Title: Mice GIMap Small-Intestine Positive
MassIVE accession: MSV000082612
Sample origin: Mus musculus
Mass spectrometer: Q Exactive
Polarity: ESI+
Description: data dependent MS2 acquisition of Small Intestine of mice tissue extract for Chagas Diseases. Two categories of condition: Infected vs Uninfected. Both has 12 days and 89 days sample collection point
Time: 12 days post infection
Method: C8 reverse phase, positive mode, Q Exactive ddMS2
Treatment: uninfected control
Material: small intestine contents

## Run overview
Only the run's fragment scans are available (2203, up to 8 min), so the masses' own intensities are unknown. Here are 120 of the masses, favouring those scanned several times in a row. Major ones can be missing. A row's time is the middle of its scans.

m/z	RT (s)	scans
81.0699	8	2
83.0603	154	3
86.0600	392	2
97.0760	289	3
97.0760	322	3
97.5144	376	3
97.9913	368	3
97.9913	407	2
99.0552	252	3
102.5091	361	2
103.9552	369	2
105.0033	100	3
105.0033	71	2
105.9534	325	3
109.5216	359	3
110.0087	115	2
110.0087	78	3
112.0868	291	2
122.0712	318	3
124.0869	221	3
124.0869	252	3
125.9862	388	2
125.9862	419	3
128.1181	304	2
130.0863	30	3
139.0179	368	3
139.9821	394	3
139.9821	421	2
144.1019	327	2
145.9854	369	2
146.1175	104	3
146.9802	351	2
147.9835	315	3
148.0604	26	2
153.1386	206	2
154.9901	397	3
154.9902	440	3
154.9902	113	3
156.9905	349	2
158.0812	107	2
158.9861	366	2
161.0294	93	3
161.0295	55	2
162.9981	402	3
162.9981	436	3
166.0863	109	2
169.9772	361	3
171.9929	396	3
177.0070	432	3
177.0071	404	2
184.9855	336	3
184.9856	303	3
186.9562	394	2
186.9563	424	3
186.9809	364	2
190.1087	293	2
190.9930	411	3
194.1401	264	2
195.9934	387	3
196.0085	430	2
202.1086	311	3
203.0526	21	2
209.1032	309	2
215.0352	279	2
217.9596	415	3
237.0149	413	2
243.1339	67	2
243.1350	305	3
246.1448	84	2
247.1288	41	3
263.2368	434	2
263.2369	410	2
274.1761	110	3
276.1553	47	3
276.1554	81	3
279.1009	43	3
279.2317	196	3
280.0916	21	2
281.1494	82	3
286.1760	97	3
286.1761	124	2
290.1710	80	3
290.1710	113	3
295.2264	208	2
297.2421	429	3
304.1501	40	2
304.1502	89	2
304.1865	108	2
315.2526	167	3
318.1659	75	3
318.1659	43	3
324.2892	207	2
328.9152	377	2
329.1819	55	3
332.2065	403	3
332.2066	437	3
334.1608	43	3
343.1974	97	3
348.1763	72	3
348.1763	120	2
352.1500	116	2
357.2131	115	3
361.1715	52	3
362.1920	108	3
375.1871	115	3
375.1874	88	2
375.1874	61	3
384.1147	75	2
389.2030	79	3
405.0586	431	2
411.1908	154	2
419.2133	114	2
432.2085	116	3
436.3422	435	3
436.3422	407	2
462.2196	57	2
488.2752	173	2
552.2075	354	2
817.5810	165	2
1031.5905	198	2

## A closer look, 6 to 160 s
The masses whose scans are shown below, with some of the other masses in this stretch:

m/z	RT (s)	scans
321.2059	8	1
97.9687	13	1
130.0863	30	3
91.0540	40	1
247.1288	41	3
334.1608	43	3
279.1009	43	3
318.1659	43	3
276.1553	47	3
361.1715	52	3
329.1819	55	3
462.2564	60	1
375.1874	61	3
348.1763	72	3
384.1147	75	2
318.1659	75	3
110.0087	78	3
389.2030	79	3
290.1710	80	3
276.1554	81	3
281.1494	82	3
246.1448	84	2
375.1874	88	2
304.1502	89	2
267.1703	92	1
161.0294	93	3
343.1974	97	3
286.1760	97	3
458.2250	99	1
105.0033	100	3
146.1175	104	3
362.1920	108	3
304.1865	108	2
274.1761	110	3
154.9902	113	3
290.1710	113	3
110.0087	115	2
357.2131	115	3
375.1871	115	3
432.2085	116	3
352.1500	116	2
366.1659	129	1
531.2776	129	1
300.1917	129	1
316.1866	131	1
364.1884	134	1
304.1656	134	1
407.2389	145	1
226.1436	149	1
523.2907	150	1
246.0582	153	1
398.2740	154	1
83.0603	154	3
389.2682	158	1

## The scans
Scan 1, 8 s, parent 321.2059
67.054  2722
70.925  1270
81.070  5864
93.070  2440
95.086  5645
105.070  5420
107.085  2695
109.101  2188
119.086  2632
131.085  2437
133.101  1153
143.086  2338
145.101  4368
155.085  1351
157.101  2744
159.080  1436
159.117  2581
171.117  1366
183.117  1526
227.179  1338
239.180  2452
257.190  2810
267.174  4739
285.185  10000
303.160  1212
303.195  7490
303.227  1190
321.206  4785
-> Ion formula C19H29O4+; adduct and structure open. Estimated probability 1.00.
Peak assignments:
67.054: C5H7+
81.070: C6H9+
93.070: C7H9+
95.086: C7H11+
105.070: C8H9+
107.085: C8H11+
109.101: C8H13+
119.086: C9H11+
131.085: C10H11+ loss of C9H18O4
133.101: C10H13+ loss of C9H16O4
143.086: C11H11+ loss of C8H18O4
145.101: C11H13+ loss of C8H16O4
155.085: C12H11+
157.101: C12H13+ loss of C7H16O4
159.080: C11H11O+ loss of C8H18O3
159.117: C12H15+ loss of C7H14O4
171.117: C13H15+ loss of C6H14O4
227.179: C17H23+ loss of C2H6O4
239.180: C18H23+
257.190: C18H25O+ loss of CH2O2 + H2O
267.174: C19H23O+ loss of 3 H2O
285.185: C19H25O2+ loss of 2 H2O
303.195: C19H27O3+ loss of H2O
321.206: precursor

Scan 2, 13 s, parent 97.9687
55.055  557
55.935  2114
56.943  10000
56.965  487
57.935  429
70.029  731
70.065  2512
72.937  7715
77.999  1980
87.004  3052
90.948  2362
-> Reads as inorganic or metal-containing ion. Estimated probability 0.80.

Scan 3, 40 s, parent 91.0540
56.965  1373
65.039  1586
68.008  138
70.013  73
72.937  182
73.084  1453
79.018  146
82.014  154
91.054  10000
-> Ion formula probably C7H7+.

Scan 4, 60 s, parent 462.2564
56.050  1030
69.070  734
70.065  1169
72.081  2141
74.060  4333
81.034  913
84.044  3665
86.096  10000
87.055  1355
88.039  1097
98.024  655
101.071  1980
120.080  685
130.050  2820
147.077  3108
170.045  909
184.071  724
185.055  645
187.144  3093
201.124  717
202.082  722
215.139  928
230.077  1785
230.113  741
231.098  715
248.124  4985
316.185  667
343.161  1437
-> Ion C19H36N5O8+, likely [M+H]+ of C19H35N5O8; structure open. Estimated probability 0.96.
Peak assignments:
56.050: C3H6N+
69.070: C5H9+
70.065: C4H8N+
72.081: C4H10N+
74.060: C3H8NO+
81.034: C5H5O+
84.044: C4H6NO+
86.096: C5H12N+
87.055: C3H7N2O+
88.039: C3H6NO2+
98.024: C4H4NO2+
101.071: C4H9N2O+
120.080: C8H10N+
130.050: C5H8NO3+
147.077: C5H11N2O3+
170.045: C7H8NO4+
184.071: C7H10N3O3+
185.055: C7H9N2O4+
187.144: C9H19N2O2+
201.124: C9H17N2O3+
202.082: C7H12N3O4+
215.139: C10H19N2O3+
230.077: C8H12N3O5+
230.113: C9H16N3O4+
231.098: C9H15N2O5+
248.124: C9H18N3O5+
343.161: C14H23N4O6+ loss of C5H13NO2

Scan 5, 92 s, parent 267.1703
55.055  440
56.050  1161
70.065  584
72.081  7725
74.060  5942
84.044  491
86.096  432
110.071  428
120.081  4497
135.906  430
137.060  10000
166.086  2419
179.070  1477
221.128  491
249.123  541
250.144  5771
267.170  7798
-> Ion formula C14H23N2O3+; adduct and structure open. Estimated probability 0.99. Likely class: Phenols.
Peak assignments:
55.055: C4H7+
56.050: C3H6N+
70.065: C4H8N+ loss of C10H15NO3
72.081: C4H10N+ loss of C10H13NO3
74.060: C3H8NO+ loss of C11H15NO2
84.044: C4H6NO+ loss of C10H17NO2
86.096: C5H12N+ loss of C9H11NO3
120.081: C8H10N+ loss of C6H13NO3
137.060: C8H9O2+ loss of C6H14N2O
166.086: C9H12NO2+ loss of C5H11NO
179.070: C10H11O3+ loss of C4H12N2
221.128: C12H17N2O2+ loss of C2H6O
250.144: C14H20NO3+ loss of NH3
267.170: precursor

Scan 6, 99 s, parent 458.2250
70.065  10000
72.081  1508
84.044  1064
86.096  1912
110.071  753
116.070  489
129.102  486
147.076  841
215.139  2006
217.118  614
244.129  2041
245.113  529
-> Ion formula C19H32N5O8+; adduct and structure open. Estimated probability 0.97.
Peak assignments:
70.065: C4H8N+
72.081: C4H10N+
84.044: C4H6NO+
86.096: C5H12N+
110.071: C5H8N3+
116.070: C5H10NO2+
129.102: C6H13N2O+
147.076: C5H11N2O3+
215.139: C10H19N2O3+
217.118: C9H17N2O4+
244.129: C10H18N3O4+
245.113: C10H17N2O5+

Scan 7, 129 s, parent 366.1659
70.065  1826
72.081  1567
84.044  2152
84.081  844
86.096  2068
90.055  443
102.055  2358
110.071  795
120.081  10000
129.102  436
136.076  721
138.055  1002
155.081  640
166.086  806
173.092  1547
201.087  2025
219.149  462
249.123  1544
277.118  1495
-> Ion C17H24N3O6+, likely [M+H]+ of C17H23N3O6; structure open. Estimated probability 0.86.
Peak assignments:
70.065: C4H8N+
72.081: C4H10N+
84.044: C4H6NO+
84.081: C5H10N+
86.096: C5H12N+
90.055: C3H8NO2+
102.055: C4H8NO2+
110.071: C5H8N3+
120.081: C8H10N+
129.102: C6H13N2O+
136.076: C8H10NO+
138.055: C7H8NO2+
155.081: C7H11N2O2+
166.086: C9H12NO2+
173.092: C7H13N2O3+ loss of C10H11NO3
201.087: C8H13N2O4+ loss of C9H11NO2
219.149: C13H19N2O+ loss of C4H5NO5
249.123: C13H17N2O3+ loss of C4H7NO3
277.118: C14H17N2O4+ loss of C3H7NO2

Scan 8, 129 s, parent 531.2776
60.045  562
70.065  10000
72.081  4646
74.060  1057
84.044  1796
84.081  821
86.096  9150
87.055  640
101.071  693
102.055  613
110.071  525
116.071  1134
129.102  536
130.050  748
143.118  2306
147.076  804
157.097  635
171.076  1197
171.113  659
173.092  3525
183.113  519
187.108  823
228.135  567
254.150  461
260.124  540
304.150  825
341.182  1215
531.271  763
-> Ion formula C22H39N6O9+; adduct and structure open. This ion alone may not settle the call. Estimated probability 0.91.
Peak assignments:
60.045: C2H6NO+
70.065: C4H8N+
72.081: C4H10N+
74.060: C3H8NO+
84.044: C4H6NO+
84.081: C5H10N+
86.096: C5H12N+
87.055: C3H7N2O+
101.071: C4H9N2O+
102.055: C4H8NO2+
110.071: C5H8N3+
116.071: C5H10NO2+
129.102: C6H13N2O+
130.050: C5H8NO3+
143.118: C7H15N2O+
147.076: C5H11N2O3+
157.097: C7H13N2O2+
171.076: C7H11N2O3+
171.113: C8H15N2O2+
173.092: C7H13N2O3+
183.113: C9H15N2O2+
187.108: C8H15N2O3+
228.135: C10H18N3O3+
254.150: C12H20N3O3+
260.124: C10H18N3O5+
304.150: C12H22N3O6+
341.182: C15H25N4O5+ loss of C7H14N2O4
531.271: precursor

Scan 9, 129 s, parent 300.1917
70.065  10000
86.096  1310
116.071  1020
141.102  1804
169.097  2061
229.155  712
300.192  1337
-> Ion C14H26N3O4+, likely [M+H]+ of C14H25N3O4; structure open. Estimated probability 0.99. Likely class: Carboxylic acids and derivatives.
Possible structures for C14H25N3O4 [M+H]+ (probability):
Ala-Ile-Pro, CCC(C)C(NC(=O)C(C)N)C(=O)N1CCCC1C(=O)O: 0.21
Ala-Leu-Pro, CC(C)CC(NC(=O)C(C)N)C(=O)N1CCCC1C(=O)O: 0.07
something else: 0.72
Peak assignments:
70.065: C4H8N+
86.096: C5H12N+
116.071: C5H10NO2+ loss of C9H16N2O2
141.102: C7H13N2O+ loss of C7H13NO3
169.097: C8H13N2O2+ loss of C6H13NO2
229.155: C11H21N2O3+ loss of C3H5NO
300.192: precursor

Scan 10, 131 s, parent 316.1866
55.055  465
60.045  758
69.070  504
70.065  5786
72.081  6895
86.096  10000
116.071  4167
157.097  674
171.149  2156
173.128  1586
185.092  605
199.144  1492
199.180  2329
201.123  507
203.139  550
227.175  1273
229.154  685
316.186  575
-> Ion C14H26N3O5+, likely [M+H]+ of C14H25N3O5; structure open. Estimated probability 0.99.
Peak assignments:
55.055: C4H7+
60.045: C2H6NO+
69.070: C5H9+
70.065: C4H8N+
72.081: C4H10N+
86.096: C5H12N+
116.071: C5H10NO2+
157.097: C7H13N2O2+ loss of C7H13NO3
171.149: C9H19N2O+ loss of C5H7NO4
173.128: C8H17N2O2+ loss of C6H9NO3
185.092: C8H13N2O3+ loss of C6H13NO2
199.144: C10H19N2O2+ loss of C4H7NO3
199.180: C11H23N2O+ loss of C3H3NO4
201.123: C9H17N2O3+ loss of C5H9NO2
203.139: C9H19N2O3+ loss of C5H7NO2
227.175: C12H23N2O2+ loss of C2H3NO3
229.154: C11H21N2O3+ loss of C3H5NO2
316.186: precursor

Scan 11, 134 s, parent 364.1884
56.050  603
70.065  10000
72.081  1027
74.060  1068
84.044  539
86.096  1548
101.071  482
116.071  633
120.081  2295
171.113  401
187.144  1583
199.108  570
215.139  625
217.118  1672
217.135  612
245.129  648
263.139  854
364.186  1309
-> Ion C18H26N3O5+, likely [M+H]+ of C18H25N3O5; structure open. Estimated probability 0.75.
Peak assignments:
56.050: C3H6N+
70.065: C4H8N+
72.081: C4H10N+
74.060: C3H8NO+
84.044: C4H6NO+
86.096: C5H12N+
101.071: C4H9N2O+
116.071: C5H10NO2+
120.081: C8H10N+
171.113: C8H15N2O2+ loss of C10H11NO3
187.144: C9H19N2O2+ loss of C9H7NO3
199.108: C9H15N2O3+ loss of C9H11NO2
215.139: C10H19N2O3+ loss of C8H7NO2
217.118: C9H17N2O4+ loss of C9H9NO
245.129: C14H17N2O2+ loss of C4H9NO3
263.139: C14H19N2O3+ loss of C4H7NO2
364.186: precursor

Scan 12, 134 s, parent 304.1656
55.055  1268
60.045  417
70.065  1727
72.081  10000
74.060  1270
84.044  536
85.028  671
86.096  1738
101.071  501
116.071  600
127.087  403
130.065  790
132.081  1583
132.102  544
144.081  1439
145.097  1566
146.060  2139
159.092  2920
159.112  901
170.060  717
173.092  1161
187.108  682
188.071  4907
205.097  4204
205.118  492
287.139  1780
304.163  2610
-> Level 3: C16H21N3O3 | [M+H]+ | Val-trp or isomer | CC(C)C(N)C(=O)NC(Cc1c[nH]c2ccccc12)C(=O)O. Compound class: Carboxylic acids and derivatives.
Peak assignments:
55.055: C4H7+
60.045: C2H6NO+
70.065: C4H8N+
72.081: C4H10N+
74.060: C3H8NO+
84.044: C4H6NO+
86.096: C5H12N+
116.071: C5H10NO2+ loss of C11H12N2O
127.087: C6H11N2O+ loss of C10H11NO2
130.065: C9H8N+ loss of C7H14N2O3
132.081: C9H10N+ loss of C7H12N2O3
144.081: C10H10N+ loss of C6H12N2O3
146.060: C9H8NO+ loss of C7H14N2O2
159.092: C10H11N2+ loss of C6H11NO3
170.060: C11H8NO+ loss of C5H14N2O2
188.071: C11H10NO2+ loss of C5H12N2O
205.097: C11H13N2O2+ loss of C5H9NO
287.139: C16H19N2O3+ loss of NH3
304.163: precursor

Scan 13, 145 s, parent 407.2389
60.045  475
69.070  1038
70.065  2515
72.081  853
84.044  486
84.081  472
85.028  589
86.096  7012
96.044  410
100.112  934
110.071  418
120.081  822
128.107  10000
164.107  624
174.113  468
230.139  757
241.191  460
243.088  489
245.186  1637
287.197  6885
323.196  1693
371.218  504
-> Ion C18H35N2O8+, likely [M+H]+ of C18H34N2O8; structure open. Estimated probability 0.94.
Peak assignments:
60.045: C2H6NO+
69.070: C5H9+
70.065: C4H8N+
72.081: C4H10N+
84.044: C4H6NO+
84.081: C5H10N+
85.028: C4H5O2+
86.096: C5H12N+
96.044: C5H6NO+
100.112: C6H14N+
120.081: C8H10N+
128.107: C7H14NO+
164.107: C10H14NO+
174.113: C8H16NO3+
230.139: C11H20NO4+ loss of C7H15NO4
241.191: C13H25N2O2+ loss of C5H10O6
245.186: C12H25N2O3+ loss of C6H10O5
287.197: C14H27N2O4+ loss of C4H8O4
323.196: C17H27N2O4+
371.218: C18H31N2O6+ loss of 2 H2O

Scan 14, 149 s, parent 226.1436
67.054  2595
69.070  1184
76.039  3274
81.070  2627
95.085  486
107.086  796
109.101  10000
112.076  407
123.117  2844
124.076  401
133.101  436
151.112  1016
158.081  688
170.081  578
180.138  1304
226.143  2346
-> Level 3: related to the [M+H-H2O]+ ion of 3-hydroxy-4-decenoic acid, CCCCCC=CC(O)CC(=O)O, with +C2H3NO (+57.0215 Da). Ion formula C12H20NO3+. The scaffold is a hypothesis.
Peak assignments:
67.054: C5H7+ loss of C7H13NO3
69.070: C5H9+ loss of C7H11NO3
81.070: C6H9+ loss of C6H11NO3
95.085: C7H11+ loss of C5H9NO3
107.086: C8H11+ loss of C4H9NO3
109.101: C8H13+ loss of C4H7NO3
112.076: C6H10NO+ loss of C6H10O2
123.117: C9H15+ loss of C3H5NO3
124.076: C7H10NO+ loss of C5H10O2
133.101: C10H13+ loss of C2H7NO3
151.112: C10H15O+ loss of C2H5NO2
158.081: C7H12NO3+ loss of C5H8
170.081: C8H12NO3+ loss of C4H8
180.138: C11H18NO+ loss of CH2O2
226.143: precursor

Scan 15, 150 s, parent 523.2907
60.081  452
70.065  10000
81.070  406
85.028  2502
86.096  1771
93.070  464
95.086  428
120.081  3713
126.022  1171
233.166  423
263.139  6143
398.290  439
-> Ion C29H39N4O5+, likely [M+H]+ of C29H38N4O5; structure open. Estimated probability 0.95.
Possible structures for C29H38N4O5 [M+H]+ (probability):
CCC(C)C(NC(=O)C(N)Cc1ccccc1)C(=O)N1CCCC1C(=O)NC(Cc1ccccc1)C(=O)O (in silico): 0.05
CC(C)CC(N)C(=O)NC(Cc1ccccc1)C(=O)N1CCCC1C(=O)NC(Cc1ccccc1)C(=O)O (in silico): 0.05
CC(C)CC(NC(=O)C(N)Cc1ccccc1)C(=O)N1CCCC1C(=O)NC(Cc1ccccc1)C(=O)O (in silico): 0.03
something else: 0.87
Peak assignments:
60.081: C3H10N+
70.065: C4H8N+
81.070: C6H9+
85.028: C4H5O2+
86.096: C5H12N+
93.070: C7H9+
95.086: C7H11+
120.081: C8H10N+
233.166: C14H21N2O+
263.139: C14H19N2O3+

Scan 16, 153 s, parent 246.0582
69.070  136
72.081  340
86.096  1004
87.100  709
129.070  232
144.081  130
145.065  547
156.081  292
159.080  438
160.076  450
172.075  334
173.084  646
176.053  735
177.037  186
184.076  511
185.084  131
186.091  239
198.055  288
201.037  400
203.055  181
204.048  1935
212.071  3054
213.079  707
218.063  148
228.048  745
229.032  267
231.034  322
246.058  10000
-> Ion C13H12NO2S+, likely [M+H]+ of C13H11NO2S; structure open. Estimated probability 0.96.
Peak assignments:
129.070: C10H9+ loss of C3H3NO2S
144.081: C10H10N+ loss of C3H2O2S
145.065: C10H9O+ loss of C3H3NOS
156.081: C11H10N+ loss of C2H2O2S
159.080: C11H11O+ loss of C2HNOS
160.076: C10H10NO+ loss of C3H2OS
172.075: C11H10NO+ loss of C2H2OS
173.084: C11H11NO+•
176.053: C10H10NS+ loss of C3H2O2
177.037: C10H9OS+ loss of C3H3NO
184.076: C12H10NO+ loss of CH2OS
186.091: C12H12NO+ loss of COS
198.055: C12H8NO2+ loss of CH4S
201.037: C12H9OS+ loss of CH3NO
204.048: C11H10NOS+ loss of C2H2O
212.071: C13H10NO2+ loss of H2S
213.079: C13H11NO2+•
218.063: C12H12NOS+ loss of CO
228.048: C13H10NOS+ loss of H2O
229.032: C13H9O2S+ loss of NH3
231.034: C12H9NO2S+•
246.058: precursor

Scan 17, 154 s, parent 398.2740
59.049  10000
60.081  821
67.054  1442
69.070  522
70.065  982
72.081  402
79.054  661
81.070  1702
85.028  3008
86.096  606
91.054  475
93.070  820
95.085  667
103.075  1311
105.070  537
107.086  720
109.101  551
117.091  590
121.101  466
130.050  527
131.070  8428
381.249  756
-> Ion C18H40NO8+, likely [M+NH4]+ of C18H36O8; structure open. Estimated probability 0.91. Likely class: Organooxygen compounds.
Possible structures for C18H36O8 [M+NH4]+ (probability):
CC(O)COC(C)COC(C)COC(C)COC(C)COC(C)C(=O)O (in silico): 0.20
CC(O)COC(C)COC(C)COC(C)C(=O)OC(C)COC(C)CO: 0.03
something else: 0.77
Peak assignments:
59.049: C3H7O+
67.054: C5H7+
69.070: C5H9+
79.054: C6H7+
81.070: C6H9+
85.028: C4H5O2+
91.054: C7H7+
93.070: C7H9+
95.085: C7H11+
103.075: C5H11O2+
105.070: C8H9+
107.086: C8H11+
109.101: C8H13+
117.091: C6H13O2+
121.101: C9H13+
131.070: C6H11O3+
381.249: C18H37O8+ loss of NH3

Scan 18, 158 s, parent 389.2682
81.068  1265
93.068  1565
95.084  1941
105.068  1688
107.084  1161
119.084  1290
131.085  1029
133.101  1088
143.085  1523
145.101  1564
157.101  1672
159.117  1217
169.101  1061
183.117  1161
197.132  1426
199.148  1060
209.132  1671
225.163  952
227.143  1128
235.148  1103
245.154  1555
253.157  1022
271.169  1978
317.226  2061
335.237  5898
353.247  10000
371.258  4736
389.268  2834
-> Ion formula C24H37O4+; adduct and structure open. Estimated probability 1.00. Likely class: Steroids and steroid derivatives.
Peak assignments:
131.085: C10H11+
133.101: C10H13+
143.085: C11H11+
145.101: C11H13+
157.101: C12H13+
159.117: C12H15+
169.101: C13H13+
183.117: C14H15+
197.132: C15H17+ loss of C9H20O4
199.148: C15H19+ loss of C9H18O4
209.132: C16H17+
225.163: C17H21+ loss of C7H16O4
227.143: C16H19O+ loss of C8H18O3
245.154: C16H21O2+ loss of C8H16O2
271.169: C18H23O2+ loss of C6H14O2
317.226: C24H29+
335.237: C24H31O+ loss of 3 H2O
353.247: C24H33O2+ loss of 2 H2O
371.258: C24H35O3+ loss of H2O
389.268: precursor

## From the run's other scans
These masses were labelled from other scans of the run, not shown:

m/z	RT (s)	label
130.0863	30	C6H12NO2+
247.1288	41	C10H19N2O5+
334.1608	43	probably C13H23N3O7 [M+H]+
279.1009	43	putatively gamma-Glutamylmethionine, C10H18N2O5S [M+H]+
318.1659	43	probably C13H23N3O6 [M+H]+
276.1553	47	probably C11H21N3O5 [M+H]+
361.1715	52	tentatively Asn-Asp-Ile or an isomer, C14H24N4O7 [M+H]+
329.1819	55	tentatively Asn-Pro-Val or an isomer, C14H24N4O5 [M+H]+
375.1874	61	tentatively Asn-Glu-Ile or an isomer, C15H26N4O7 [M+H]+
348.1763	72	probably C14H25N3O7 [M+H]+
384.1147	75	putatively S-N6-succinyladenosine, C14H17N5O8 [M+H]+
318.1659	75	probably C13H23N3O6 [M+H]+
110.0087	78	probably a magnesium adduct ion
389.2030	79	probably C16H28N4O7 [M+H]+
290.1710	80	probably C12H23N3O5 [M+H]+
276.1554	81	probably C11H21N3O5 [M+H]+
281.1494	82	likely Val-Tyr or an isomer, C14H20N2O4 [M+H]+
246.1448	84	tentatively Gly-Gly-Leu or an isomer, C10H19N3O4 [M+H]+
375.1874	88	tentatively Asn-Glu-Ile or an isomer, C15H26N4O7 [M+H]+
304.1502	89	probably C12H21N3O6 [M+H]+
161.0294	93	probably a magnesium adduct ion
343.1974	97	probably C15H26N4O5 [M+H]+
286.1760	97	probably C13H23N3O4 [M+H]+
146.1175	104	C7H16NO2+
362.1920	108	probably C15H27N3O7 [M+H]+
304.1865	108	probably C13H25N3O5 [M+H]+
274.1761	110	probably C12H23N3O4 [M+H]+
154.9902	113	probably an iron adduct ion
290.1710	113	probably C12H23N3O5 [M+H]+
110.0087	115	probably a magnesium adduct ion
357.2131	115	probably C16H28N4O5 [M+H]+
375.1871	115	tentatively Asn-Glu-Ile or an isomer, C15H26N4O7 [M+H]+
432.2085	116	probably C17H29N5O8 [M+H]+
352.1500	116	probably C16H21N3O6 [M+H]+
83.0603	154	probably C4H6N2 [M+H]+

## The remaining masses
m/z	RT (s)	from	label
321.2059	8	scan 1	C19H29O4+
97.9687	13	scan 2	probably an inorganic or metal-containing ion
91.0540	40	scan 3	tentatively C7H7+
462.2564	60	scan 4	probably C19H35N5O8 [M+H]+
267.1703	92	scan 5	C14H23N2O3+
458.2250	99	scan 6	C19H32N5O8+
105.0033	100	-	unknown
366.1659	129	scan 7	probably C17H23N3O6 [M+H]+
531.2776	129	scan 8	probably C22H39N6O9+
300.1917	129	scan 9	probably C14H25N3O4 [M+H]+
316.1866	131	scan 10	probably C14H25N3O5 [M+H]+
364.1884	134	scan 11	probably C18H25N3O5 [M+H]+
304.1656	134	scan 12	tentatively Val-trp or an isomer, C16H21N3O3 [M+H]+
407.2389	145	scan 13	probably C18H34N2O8 [M+H]+
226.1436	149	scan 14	C12H20NO3+
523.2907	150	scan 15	probably C29H38N4O5 [M+H]+
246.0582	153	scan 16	probably C13H11NO2S [M+H]+
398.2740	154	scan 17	probably C18H36O8 [M+NH4]+
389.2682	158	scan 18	C24H37O4+